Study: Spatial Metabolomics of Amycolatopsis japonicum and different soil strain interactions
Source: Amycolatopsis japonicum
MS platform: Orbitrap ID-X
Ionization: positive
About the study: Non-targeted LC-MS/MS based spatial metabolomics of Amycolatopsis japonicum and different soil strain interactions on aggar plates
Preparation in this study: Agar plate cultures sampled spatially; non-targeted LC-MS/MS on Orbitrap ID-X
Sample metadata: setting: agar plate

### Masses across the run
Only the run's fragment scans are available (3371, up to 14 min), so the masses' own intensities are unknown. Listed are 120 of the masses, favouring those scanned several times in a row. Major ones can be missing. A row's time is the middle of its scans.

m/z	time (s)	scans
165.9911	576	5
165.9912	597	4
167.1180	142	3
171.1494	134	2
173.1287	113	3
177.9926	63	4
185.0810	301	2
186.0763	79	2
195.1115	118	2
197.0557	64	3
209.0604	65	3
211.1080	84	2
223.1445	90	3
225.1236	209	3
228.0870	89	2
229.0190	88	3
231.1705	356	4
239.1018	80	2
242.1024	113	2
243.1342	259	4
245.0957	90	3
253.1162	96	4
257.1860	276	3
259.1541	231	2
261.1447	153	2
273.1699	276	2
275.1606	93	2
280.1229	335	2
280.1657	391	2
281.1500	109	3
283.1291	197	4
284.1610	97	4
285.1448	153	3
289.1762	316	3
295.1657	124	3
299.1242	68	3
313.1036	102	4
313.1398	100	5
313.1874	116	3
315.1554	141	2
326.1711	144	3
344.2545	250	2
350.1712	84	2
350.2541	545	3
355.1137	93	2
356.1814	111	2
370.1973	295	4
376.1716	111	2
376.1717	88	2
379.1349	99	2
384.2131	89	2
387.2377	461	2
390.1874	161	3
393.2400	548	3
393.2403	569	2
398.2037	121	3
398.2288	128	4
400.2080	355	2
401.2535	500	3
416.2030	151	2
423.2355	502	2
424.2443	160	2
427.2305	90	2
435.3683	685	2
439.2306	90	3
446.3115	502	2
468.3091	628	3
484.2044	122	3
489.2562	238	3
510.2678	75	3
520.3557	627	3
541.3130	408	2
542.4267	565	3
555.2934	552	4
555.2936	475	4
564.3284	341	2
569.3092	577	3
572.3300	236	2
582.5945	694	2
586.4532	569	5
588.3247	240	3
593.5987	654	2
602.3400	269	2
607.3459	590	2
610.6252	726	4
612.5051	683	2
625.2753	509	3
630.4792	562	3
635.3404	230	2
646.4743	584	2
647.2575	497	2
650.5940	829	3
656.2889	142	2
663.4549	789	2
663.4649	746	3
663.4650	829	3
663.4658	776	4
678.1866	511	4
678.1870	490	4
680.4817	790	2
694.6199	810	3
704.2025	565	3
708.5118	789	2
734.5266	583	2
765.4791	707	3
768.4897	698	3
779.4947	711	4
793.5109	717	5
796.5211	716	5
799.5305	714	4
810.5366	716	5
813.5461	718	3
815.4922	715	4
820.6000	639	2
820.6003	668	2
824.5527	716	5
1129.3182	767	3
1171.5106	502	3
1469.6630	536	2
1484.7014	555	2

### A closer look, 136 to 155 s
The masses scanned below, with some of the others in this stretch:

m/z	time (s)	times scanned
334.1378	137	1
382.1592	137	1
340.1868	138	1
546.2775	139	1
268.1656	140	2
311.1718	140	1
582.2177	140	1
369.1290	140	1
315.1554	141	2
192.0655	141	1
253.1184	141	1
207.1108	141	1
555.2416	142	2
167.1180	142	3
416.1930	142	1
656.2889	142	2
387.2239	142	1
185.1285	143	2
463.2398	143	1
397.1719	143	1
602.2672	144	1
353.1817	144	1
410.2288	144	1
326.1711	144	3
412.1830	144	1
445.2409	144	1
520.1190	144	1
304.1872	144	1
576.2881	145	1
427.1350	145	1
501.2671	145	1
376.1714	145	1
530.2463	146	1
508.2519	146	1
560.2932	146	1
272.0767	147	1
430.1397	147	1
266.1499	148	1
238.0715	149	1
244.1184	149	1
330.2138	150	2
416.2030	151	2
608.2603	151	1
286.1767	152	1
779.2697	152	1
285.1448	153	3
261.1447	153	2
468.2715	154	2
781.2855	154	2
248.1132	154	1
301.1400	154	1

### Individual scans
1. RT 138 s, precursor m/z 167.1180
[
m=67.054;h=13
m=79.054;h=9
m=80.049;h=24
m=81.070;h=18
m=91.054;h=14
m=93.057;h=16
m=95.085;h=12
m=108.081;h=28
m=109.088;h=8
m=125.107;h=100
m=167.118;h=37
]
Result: The ion is C9H15N2O+.
Peaks: m/z 167.118 C9H15N2O+ precursor; m/z 125.107 C7H13N2+ loss of C2H2O; m/z 108.081 C7H10N+ loss of C2H5NO; m/z 95.085 C7H11+ loss of C2H4N2O; m/z 93.057 C6H7N+•; m/z 91.054 C7H7+ loss of C2H8N2O; m/z 81.070 C6H9+ loss of C3H6N2O; m/z 80.049 C5H6N+ loss of C4H9NO; m/z 79.054 C6H7+ loss of C3H8N2O; m/z 67.054 C5H7+ loss of C4H8N2O

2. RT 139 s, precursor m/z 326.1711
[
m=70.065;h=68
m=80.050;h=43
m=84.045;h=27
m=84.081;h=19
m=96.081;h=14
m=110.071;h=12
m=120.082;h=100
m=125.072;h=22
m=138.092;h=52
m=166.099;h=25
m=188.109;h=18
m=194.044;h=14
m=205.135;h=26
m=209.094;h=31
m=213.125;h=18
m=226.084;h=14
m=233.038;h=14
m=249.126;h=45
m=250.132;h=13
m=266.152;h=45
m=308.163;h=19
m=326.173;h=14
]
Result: Likely formula C15H23N3O5 ([M+H]+, ion C15H24N3O5+). A better scan would help confirm this.
Peaks: m/z 326.173 C15H24N3O5+ precursor; m/z 226.084 C11H14O5+•; m/z 213.125 C13H15N3+•; m/z 209.094 C13H11N3+•; m/z 194.044 C9H8NO4+ loss of C6H16N2O; m/z 166.099 C10H14O2+•; m/z 125.072 C6H9N2O+; m/z 120.082 C8H10N+; m/z 110.071 C5H8N3+; m/z 96.081 C6H10N+; m/z 84.081 C5H10N+; m/z 84.045 C4H6NO+; m/z 80.050 C5H6N+; m/z 70.065 C4H8N+

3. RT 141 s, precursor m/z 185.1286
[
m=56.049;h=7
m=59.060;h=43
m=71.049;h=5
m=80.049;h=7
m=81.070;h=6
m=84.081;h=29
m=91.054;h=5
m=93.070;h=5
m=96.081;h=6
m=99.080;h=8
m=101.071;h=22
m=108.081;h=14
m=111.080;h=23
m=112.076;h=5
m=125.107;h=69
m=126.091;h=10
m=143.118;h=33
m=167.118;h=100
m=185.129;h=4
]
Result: The ion is C9H17N2O2+.
Peaks: m/z 185.129 C9H17N2O2+ precursor; m/z 167.118 C9H15N2O+ loss of H2O; m/z 143.118 C7H15N2O+ loss of C2H2O; m/z 126.091 C7H12NO+ loss of C2H5NO; m/z 125.107 C7H13N2+ loss of C2H4O2; m/z 112.076 C6H10NO+ loss of C3H7NO; m/z 111.080 C7H11O+ loss of C2H6N2O; m/z 108.081 C7H10N+ loss of C2H7NO2; m/z 101.071 C4H9N2O+ loss of C5H8O; m/z 99.080 C6H11O+ loss of C3H6N2O; m/z 96.081 C6H10N+ loss of C3H7NO2; m/z 93.070 C7H9+ loss of C2H8N2O2; m/z 91.054 C7H7+; m/z 84.081 C5H10N+ loss of C4H7NO2; m/z 81.070 C6H9+ loss of C3H8N2O2; m/z 80.049 C5H6N+ loss of C4H11NO2; m/z 71.049 C4H7O+ loss of C5H10N2O; m/z 59.060 C2H7N2+ loss of C7H10O2; m/z 56.049 C3H6N+ loss of C6H11NO2

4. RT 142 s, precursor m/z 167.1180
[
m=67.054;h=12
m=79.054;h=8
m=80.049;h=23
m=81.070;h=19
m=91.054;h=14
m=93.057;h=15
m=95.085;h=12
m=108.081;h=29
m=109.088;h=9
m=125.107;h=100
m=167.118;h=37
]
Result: The ion is C9H15N2O+.
Peaks: m/z 167.118 C9H15N2O+ precursor; m/z 125.107 C7H13N2+ loss of C2H2O; m/z 108.081 C7H10N+ loss of C2H5NO; m/z 95.085 C7H11+ loss of C2H4N2O; m/z 93.057 C6H7N+•; m/z 91.054 C7H7+ loss of C2H8N2O; m/z 81.070 C6H9+ loss of C3H6N2O; m/z 80.049 C5H6N+ loss of C4H9NO; m/z 79.054 C6H7+ loss of C3H8N2O; m/z 67.054 C5H7+ loss of C4H8N2O

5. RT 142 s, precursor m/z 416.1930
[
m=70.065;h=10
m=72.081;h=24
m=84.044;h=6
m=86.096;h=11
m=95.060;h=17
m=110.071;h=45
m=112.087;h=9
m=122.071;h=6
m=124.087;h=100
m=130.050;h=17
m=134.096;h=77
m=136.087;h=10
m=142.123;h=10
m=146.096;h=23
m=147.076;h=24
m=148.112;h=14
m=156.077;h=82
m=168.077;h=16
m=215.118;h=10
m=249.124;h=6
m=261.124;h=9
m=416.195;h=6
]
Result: Likely formula C20H25N5O5 ([M+H]+, ion C20H26N5O5+). Likely class: Carboxylic acids and derivatives.
Peaks: m/z 416.195 C20H26N5O5+ precursor; m/z 261.124 C14H17N2O3+ loss of C6H9N3O2; m/z 215.118 C13H15N2O+; m/z 168.077 C7H10N3O2+; m/z 156.077 C6H10N3O2+; m/z 148.112 C10H14N+; m/z 147.076 C5H11N2O3+; m/z 146.096 C10H12N+; m/z 142.123 C8H16NO+; m/z 136.087 C7H10N3+; m/z 134.096 C9H12N+; m/z 130.050 C5H8NO3+; m/z 124.087 C6H10N3+; m/z 122.071 C6H8N3+; m/z 112.087 C5H10N3+; m/z 110.071 C5H8N3+; m/z 95.060 C5H7N2+; m/z 86.096 C5H12N+; m/z 84.044 C4H6NO+; m/z 72.081 C4H10N+; m/z 70.065 C4H8N+

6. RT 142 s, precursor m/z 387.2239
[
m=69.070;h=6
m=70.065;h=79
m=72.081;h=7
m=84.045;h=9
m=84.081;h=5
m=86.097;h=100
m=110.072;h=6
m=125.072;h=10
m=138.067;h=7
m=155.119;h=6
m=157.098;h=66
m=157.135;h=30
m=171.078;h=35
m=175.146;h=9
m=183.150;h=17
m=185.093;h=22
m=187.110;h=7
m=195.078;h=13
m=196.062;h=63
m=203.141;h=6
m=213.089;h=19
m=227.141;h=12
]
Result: Ion formula probably C17H31N4O6+. This ion alone may not settle the call.

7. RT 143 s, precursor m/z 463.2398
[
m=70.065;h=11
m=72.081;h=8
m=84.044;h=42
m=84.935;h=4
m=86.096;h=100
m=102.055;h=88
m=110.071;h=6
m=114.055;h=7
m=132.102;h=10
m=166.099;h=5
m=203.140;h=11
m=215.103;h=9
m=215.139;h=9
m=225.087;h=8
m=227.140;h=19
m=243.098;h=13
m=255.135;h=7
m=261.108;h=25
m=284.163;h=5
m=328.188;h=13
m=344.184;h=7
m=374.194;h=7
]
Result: By mass alone: 132.102 C6H14NO2+, 114.055 C5H8NO2+, 110.071 C5H8N3+, 102.055 C4H8NO2+, 86.096 C5H12N+, 84.044 C4H6NO+, 72.081 C4H10N+, 70.065 C4H8N+. Often a marker: 86.096 (leucine or isoleucine immonium), 84.044 (glutamate or glutamine fragment); isomers are possible. Tentative formulas, best first: C19H35N4O9+, score 0.16.

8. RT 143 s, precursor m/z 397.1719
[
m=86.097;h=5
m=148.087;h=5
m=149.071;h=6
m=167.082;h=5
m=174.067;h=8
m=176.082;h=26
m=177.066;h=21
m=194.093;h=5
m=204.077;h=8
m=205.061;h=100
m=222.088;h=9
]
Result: Likely formula C17H24N4O7 ([M+H]+, ion C17H25N4O7+). Likely class: Carboxylic acids and derivatives.
Peaks: m/z 222.088 C10H12N3O3+ loss of C7H13NO4; m/z 205.061 C10H9N2O3+ loss of C7H16N2O4; m/z 204.077 C10H10N3O2+ loss of C7H15NO5; m/z 194.093 C9H12N3O2+; m/z 177.066 C9H9N2O2+; m/z 176.082 C9H10N3O+; m/z 174.067 C9H8N3O+; m/z 167.082 C8H11N2O2+; m/z 149.071 C8H9N2O+; m/z 148.087 C8H10N3+; m/z 86.097 C5H12N+

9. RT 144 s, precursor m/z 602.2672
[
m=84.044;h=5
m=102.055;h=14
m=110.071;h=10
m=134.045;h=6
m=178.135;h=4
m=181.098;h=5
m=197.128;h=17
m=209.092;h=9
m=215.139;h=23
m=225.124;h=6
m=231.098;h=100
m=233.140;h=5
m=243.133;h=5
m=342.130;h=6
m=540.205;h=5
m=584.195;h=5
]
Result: By mass alone: 110.071 C5H8N3+, 102.055 C4H8NO2+, 84.044 C4H6NO+.

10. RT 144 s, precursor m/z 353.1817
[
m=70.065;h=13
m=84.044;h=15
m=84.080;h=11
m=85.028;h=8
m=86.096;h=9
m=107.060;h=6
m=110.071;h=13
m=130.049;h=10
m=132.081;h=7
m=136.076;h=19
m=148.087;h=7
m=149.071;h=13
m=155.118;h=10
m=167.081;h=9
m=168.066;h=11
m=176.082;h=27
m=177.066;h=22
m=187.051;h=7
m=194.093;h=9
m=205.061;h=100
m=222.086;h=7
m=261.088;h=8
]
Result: Ion formula probably C16H25N4O5+. This ion alone may not settle the call.
Peaks: m/z 261.088 C13H13N2O4+; m/z 205.061 C10H9N2O3+ loss of C6H16N2O2; m/z 187.051 C10H7N2O2+; m/z 177.066 C9H9N2O2+ loss of C7H16N2O3; m/z 176.082 C9H10N3O+ loss of C7H15NO4; m/z 168.066 C8H10NO3+ loss of C8H15N3O2; m/z 167.081 C8H11N2O2+ loss of C8H14N2O3; m/z 155.118 C8H15N2O+ loss of C8H10N2O4; m/z 149.071 C8H9N2O+; m/z 148.087 C8H10N3+; m/z 136.076 C8H10NO+; m/z 132.081 C9H10N+; m/z 130.049 C5H8NO3+; m/z 110.071 C5H8N3+; m/z 107.060 C6H7N2+; m/z 86.096 C5H12N+; m/z 85.028 C4H5O2+; m/z 84.080 C5H10N+; m/z 84.044 C4H6NO+; m/z 70.065 C4H8N+

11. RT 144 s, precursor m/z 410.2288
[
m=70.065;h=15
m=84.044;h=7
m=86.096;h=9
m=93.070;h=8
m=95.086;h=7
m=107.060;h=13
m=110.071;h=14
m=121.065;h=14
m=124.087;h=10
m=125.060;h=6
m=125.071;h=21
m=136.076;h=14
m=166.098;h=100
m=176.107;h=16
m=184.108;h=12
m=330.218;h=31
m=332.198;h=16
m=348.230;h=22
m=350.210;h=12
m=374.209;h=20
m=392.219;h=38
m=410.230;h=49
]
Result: Level 4: C20H31N3O6 | [M+H]+.
Peaks: m/z 410.230 C20H32N3O6+ precursor; m/z 392.219 C20H30N3O5+ loss of H2O; m/z 330.218 C19H28N3O2+ loss of CH4O4; m/z 184.108 C8H14N3O2+; m/z 176.107 C11H14NO+; m/z 166.098 C8H12N3O+; m/z 136.076 C8H10NO+; m/z 125.071 C6H9N2O+; m/z 125.060 C7H9O2+; m/z 124.087 C6H10N3+; m/z 121.065 C8H9O+; m/z 110.071 C5H8N3+; m/z 107.060 C6H7N2+; m/z 95.086 C7H11+; m/z 93.070 C7H9+; m/z 86.096 C5H12N+; m/z 84.044 C4H6NO+; m/z 70.065 C4H8N+

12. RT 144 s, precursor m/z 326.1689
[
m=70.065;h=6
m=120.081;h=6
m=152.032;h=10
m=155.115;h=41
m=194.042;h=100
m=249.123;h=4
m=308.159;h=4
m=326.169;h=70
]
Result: Likely formula C13H25N3O5 ([M+Na]+, ion C13H25N3NaO5+). Likely class: Carboxylic acids and derivatives.
Peaks: m/z 326.169 C13H25N3NaO5+ precursor; m/z 308.159 C13H23N3NaO4+ loss of H2O; m/z 249.123 C13H17N2O3+; m/z 194.042 C7H9NNaO4+ loss of C6H16N2O; m/z 155.115 C6H16N2NaO+ loss of C7H9NO4; m/z 152.032 C5H7NNaO3+ loss of C8H18N2O2; m/z 120.081 C8H10N+; m/z 70.065 C4H8N+

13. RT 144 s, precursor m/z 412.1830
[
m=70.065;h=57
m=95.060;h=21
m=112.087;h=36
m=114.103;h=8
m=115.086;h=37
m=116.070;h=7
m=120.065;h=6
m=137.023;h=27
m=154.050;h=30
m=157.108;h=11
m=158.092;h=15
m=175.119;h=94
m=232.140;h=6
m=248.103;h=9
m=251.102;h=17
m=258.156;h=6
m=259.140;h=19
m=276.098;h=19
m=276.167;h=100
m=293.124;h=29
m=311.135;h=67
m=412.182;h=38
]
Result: Likely formula C17H25N5O7 ([M+H]+, ion C17H26N5O7+). Likely class: Carboxylic acids and derivatives.
Peaks: m/z 412.182 C17H26N5O7+ precursor; m/z 311.135 C13H19N4O5+ loss of C4H7NO2; m/z 293.124 C13H17N4O4+ loss of C4H9NO3; m/z 276.167 C10H22N5O4+ loss of C7H4O3; m/z 276.098 C13H14N3O4+ loss of C4H12N2O3; m/z 259.140 C10H19N4O4+ loss of C7H7NO3; m/z 258.156 C10H20N5O3+ loss of C7H6O4; m/z 251.102 C12H15N2O4+ loss of C5H11N3O3; m/z 248.103 C12H14N3O3+ loss of C5H12N2O4; m/z 232.140 C8H18N5O3+ loss of C9H8O4; m/z 175.119 C6H15N4O2+; m/z 158.092 C6H12N3O2+; m/z 157.108 C6H13N4O+; m/z 154.050 C7H8NO3+; m/z 137.023 C7H5O3+; m/z 120.065 C4H10NO3+; m/z 116.070 C5H10NO2+; m/z 115.086 C5H11N2O+; m/z 114.103 C5H12N3+; m/z 112.087 C5H10N3+; m/z 95.060 C5H7N2+; m/z 70.065 C4H8N+
Structure candidates for C17H25N5O7 [M+H]+, most likely first: 47% Benarthin, CC(O)C(NC(=O)C(CCCNC(=N)N)NC(=O)c1cccc(O)c1O)C(=O)O; 53% something else

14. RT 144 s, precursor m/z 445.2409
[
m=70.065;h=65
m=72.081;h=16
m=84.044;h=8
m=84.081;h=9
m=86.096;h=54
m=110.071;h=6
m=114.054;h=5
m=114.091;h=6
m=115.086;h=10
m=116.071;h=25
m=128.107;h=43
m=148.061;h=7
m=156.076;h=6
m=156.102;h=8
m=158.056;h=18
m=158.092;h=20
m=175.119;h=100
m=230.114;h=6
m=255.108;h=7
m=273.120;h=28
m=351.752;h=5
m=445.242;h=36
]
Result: Likely formula C18H32N6O7 ([M+H]+, ion C18H33N6O7+).
Peaks: m/z 445.242 C18H33N6O7+ precursor; m/z 273.120 C10H17N4O5+ loss of C8H16N2O2; m/z 255.108 C10H15N4O4+ loss of C8H18N2O3; m/z 230.114 C9H16N3O4+; m/z 175.119 C6H15N4O2+; m/z 158.092 C6H12N3O2+; m/z 158.056 C5H8N3O3+; m/z 156.102 C8H14NO2+; m/z 156.076 C6H10N3O2+; m/z 128.107 C7H14NO+; m/z 116.071 C5H10NO2+; m/z 115.086 C5H11N2O+; m/z 114.091 C6H12NO+; m/z 114.054 C5H8NO2+; m/z 110.071 C5H8N3+; m/z 86.096 C5H12N+; m/z 84.081 C5H10N+; m/z 84.044 C4H6NO+; m/z 72.081 C4H10N+; m/z 70.065 C4H8N+

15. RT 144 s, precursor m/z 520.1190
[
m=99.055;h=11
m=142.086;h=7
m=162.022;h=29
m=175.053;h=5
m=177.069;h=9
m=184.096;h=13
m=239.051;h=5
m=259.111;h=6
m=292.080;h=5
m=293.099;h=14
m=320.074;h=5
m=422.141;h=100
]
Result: Precursor loses H3PO4 to 422.141. By mass alone: 142.086 C7H12NO2+, 99.055 C4H7N2O+.

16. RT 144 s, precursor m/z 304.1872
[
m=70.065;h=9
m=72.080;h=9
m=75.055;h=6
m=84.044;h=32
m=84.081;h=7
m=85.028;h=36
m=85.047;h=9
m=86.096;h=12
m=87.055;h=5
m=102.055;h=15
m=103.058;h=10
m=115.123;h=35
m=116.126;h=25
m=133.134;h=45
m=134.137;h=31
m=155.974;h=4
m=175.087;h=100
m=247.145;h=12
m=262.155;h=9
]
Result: Likely formula C13H25N3O5 ([M+H]+, ion C13H26N3O5+). A better scan would help confirm this.
Peaks: m/z 175.087 C10H11N2O+; m/z 133.134 C6H17N2O+ loss of C7H9NO4; m/z 115.123 C6H15N2+ loss of C7H11NO5; m/z 102.055 C4H8NO2+; m/z 87.055 C3H7N2O+; m/z 86.096 C5H12N+; m/z 85.028 C4H5O2+; m/z 84.081 C5H10N+; m/z 84.044 C4H6NO+; m/z 75.055 C2H7N2O+; m/z 72.080 C4H10N+; m/z 70.065 C4H8N+
Structure candidates for C13H25N3O5 [M+H]+, most likely first: 9% Ala-Thr-Leu, CC(C)CC(NC(=O)C(NC(=O)C(C)N)C(C)O)C(=O)O; 4% Thr-Ala-Leu, CC(C)CC(NC(=O)C(C)NC(=O)C(N)C(C)O)C(=O)O; 3% Ala-Thr-Ile, CCC(C)C(NC(=O)C(NC(=O)C(C)N)C(C)O)C(=O)O; 84% something else

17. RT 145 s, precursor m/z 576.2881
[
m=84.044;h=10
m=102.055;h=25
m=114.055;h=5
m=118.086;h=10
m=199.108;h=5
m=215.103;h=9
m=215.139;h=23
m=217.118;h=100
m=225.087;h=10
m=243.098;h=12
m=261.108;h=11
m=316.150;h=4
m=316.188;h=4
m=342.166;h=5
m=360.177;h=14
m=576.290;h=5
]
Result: By mass alone: 118.086 C5H12NO2+, 102.055 C4H8NO2+, 84.044 C4H6NO+.

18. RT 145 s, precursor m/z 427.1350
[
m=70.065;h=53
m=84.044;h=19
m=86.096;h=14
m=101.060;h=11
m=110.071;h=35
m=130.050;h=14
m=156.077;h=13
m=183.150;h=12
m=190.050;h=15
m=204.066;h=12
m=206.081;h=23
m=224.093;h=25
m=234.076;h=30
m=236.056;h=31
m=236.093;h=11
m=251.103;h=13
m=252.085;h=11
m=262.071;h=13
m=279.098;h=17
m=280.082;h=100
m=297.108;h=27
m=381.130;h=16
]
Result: Likely formula C18H22N2O10 ([M+H]+, ion C18H23N2O10+). Likely class: Carboxylic acids and derivatives.
Peaks: m/z 381.130 C17H21N2O8+ loss of CH2O2; m/z 297.108 C13H17N2O6+ loss of C5H6O4; m/z 280.082 C13H14NO6+ loss of C5H9NO4; m/z 279.098 C13H15N2O5+ loss of C5H8O5; m/z 262.071 C13H12NO5+ loss of C5H11NO5; m/z 251.103 C12H15N2O4+ loss of C6H8O6; m/z 234.076 C12H12NO4+ loss of C6H11NO6; m/z 224.093 C11H14NO4+; m/z 206.081 C11H12NO3+; m/z 204.066 C11H10NO3+; m/z 190.050 C10H8NO3+; m/z 183.150 C10H19N2O+; m/z 130.050 C5H8NO3+; m/z 101.060 C5H9O2+; m/z 86.096 C5H12N+; m/z 84.044 C4H6NO+; m/z 70.065 C4H8N+

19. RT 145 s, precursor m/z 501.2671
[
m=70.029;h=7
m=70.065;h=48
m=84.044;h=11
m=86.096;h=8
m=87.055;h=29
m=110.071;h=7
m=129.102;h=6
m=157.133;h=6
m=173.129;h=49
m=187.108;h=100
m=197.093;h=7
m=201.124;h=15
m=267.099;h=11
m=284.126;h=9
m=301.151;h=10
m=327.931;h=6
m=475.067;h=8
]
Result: By mass alone: 173.129 C8H17N2O2+, 157.133 C8H17N2O+, 129.102 C6H13N2O+, 110.071 C5H8N3+, 87.055 C3H7N2O+, 86.096 C5H12N+, 84.044 C4H6NO+, 70.065 C4H8N+, 70.029 C3H4NO+. Often a marker: 70.065 (proline immonium); isomers are possible.

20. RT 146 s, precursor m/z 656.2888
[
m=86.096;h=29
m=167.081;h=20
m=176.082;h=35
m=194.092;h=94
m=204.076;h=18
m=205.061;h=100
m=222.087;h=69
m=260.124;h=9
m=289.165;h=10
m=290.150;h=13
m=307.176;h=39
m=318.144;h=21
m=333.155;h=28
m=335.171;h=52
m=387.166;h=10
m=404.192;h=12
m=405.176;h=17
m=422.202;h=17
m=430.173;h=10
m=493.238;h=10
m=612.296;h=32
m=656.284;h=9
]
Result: By mass alone: 167.081 C8H11N2O2+, 86.096 C5H12N+. Often a marker: 86.096 (leucine or isoleucine immonium); isomers are possible.

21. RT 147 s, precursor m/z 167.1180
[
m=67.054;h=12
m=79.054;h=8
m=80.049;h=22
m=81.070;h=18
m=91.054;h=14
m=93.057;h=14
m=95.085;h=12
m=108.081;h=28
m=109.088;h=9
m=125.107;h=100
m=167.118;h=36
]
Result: The ion is C9H15N2O+.
Peaks: m/z 167.118 C9H15N2O+ precursor; m/z 125.107 C7H13N2+ loss of C2H2O; m/z 108.081 C7H10N+ loss of C2H5NO; m/z 95.085 C7H11+ loss of C2H4N2O; m/z 93.057 C6H7N+•; m/z 91.054 C7H7+ loss of C2H8N2O; m/z 81.070 C6H9+ loss of C3H6N2O; m/z 80.049 C5H6N+ loss of C4H9NO; m/z 79.054 C6H7+ loss of C3H8N2O; m/z 67.054 C5H7+ loss of C4H8N2O

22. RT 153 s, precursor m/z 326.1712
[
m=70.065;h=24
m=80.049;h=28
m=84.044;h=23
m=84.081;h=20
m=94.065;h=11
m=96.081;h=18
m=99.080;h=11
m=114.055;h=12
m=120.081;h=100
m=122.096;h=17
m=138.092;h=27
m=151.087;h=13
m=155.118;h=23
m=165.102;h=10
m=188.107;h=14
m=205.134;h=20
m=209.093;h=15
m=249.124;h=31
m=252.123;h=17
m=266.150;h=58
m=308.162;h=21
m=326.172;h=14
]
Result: Best formula C15H23N3O5 as [M+H]+; not identified further.
Peaks: m/z 326.172 C15H24N3O5+ precursor; m/z 266.150 C13H20N3O3+ loss of C2H4O2; m/z 252.123 C13H18NO4+ loss of C2H6N2O; m/z 249.124 C13H17N2O3+ loss of C2H7NO2; m/z 209.093 C10H13N2O3+ loss of C5H11NO2; m/z 205.134 C12H17N2O+ loss of C3H7NO4; m/z 188.107 C12H14NO+ loss of C3H10N2O4; m/z 165.102 C9H13N2O+ loss of C6H11NO4; m/z 155.118 C8H15N2O+ loss of C7H9NO4; m/z 151.087 C8H11N2O+ loss of C7H13NO4; m/z 138.092 C8H12NO+ loss of C7H12N2O4; m/z 122.096 C8H12N+; m/z 120.081 C8H10N+; m/z 114.055 C5H8NO2+; m/z 99.080 C6H11O+; m/z 96.081 C6H10N+; m/z 94.065 C6H8N+; m/z 84.081 C5H10N+; m/z 84.044 C4H6NO+; m/z 80.049 C5H6N+; m/z 70.065 C4H8N+

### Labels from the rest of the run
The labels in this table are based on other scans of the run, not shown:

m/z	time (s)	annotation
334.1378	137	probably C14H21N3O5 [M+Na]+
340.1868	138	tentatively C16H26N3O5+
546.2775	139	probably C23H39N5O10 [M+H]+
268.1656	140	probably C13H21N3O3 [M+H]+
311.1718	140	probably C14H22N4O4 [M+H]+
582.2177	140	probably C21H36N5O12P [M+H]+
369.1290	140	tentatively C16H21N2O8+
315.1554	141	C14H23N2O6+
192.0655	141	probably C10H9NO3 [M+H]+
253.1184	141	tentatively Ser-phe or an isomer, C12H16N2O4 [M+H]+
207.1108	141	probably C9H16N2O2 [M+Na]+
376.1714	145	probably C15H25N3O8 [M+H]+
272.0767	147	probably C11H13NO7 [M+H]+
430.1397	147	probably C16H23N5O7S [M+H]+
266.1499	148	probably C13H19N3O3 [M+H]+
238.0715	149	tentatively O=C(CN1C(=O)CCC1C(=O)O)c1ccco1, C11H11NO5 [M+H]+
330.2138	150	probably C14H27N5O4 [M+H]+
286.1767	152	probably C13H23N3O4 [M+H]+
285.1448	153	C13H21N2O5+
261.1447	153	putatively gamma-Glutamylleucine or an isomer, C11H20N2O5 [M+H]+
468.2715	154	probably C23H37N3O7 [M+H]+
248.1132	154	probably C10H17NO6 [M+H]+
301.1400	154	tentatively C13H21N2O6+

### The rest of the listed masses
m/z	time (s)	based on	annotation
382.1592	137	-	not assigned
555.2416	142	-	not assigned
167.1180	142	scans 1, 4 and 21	C9H15N2O+
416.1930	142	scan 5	probably C20H25N5O5 [M+H]+
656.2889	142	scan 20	not assigned
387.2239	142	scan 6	tentatively C17H31N4O6+
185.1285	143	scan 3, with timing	probably [M+H]+ of the molecule that gives 207.1108 (C9H16N2O2)
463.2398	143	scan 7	not assigned
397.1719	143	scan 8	probably C17H24N4O7 [M+H]+
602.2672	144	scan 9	not assigned
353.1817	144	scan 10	tentatively C16H25N4O5+
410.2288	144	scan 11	probably C20H31N3O6 [M+H]+
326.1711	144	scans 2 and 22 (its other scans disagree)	probably C15H23N3O5 [M+H]+
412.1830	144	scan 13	probably C17H25N5O7 [M+H]+
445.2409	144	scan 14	probably C18H32N6O7 [M+H]+
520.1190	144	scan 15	not assigned
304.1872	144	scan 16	probably C13H25N3O5 [M+H]+
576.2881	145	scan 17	not assigned
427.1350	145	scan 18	probably C18H22N2O10 [M+H]+
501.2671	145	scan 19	not assigned
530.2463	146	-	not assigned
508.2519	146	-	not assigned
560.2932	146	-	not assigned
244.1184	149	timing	probably [M+H-NH3]+ of the molecule that gives 261.1447 (putatively gamma-Glutamylleucine or an isomer)
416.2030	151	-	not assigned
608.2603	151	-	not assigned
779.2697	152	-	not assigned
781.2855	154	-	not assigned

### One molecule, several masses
- At 141 s, 2 masses probably come from one molecule, C9H16N2O2: 207.1108 [M+Na]+ and 185.1285 [M+H]+.
- At 153 s, 2 masses probably come from one molecule, putatively gamma-Glutamylleucine or an isomer (C11H20N2O5): 261.1447 [M+H]+ and 244.1184 [M+H-NH3]+.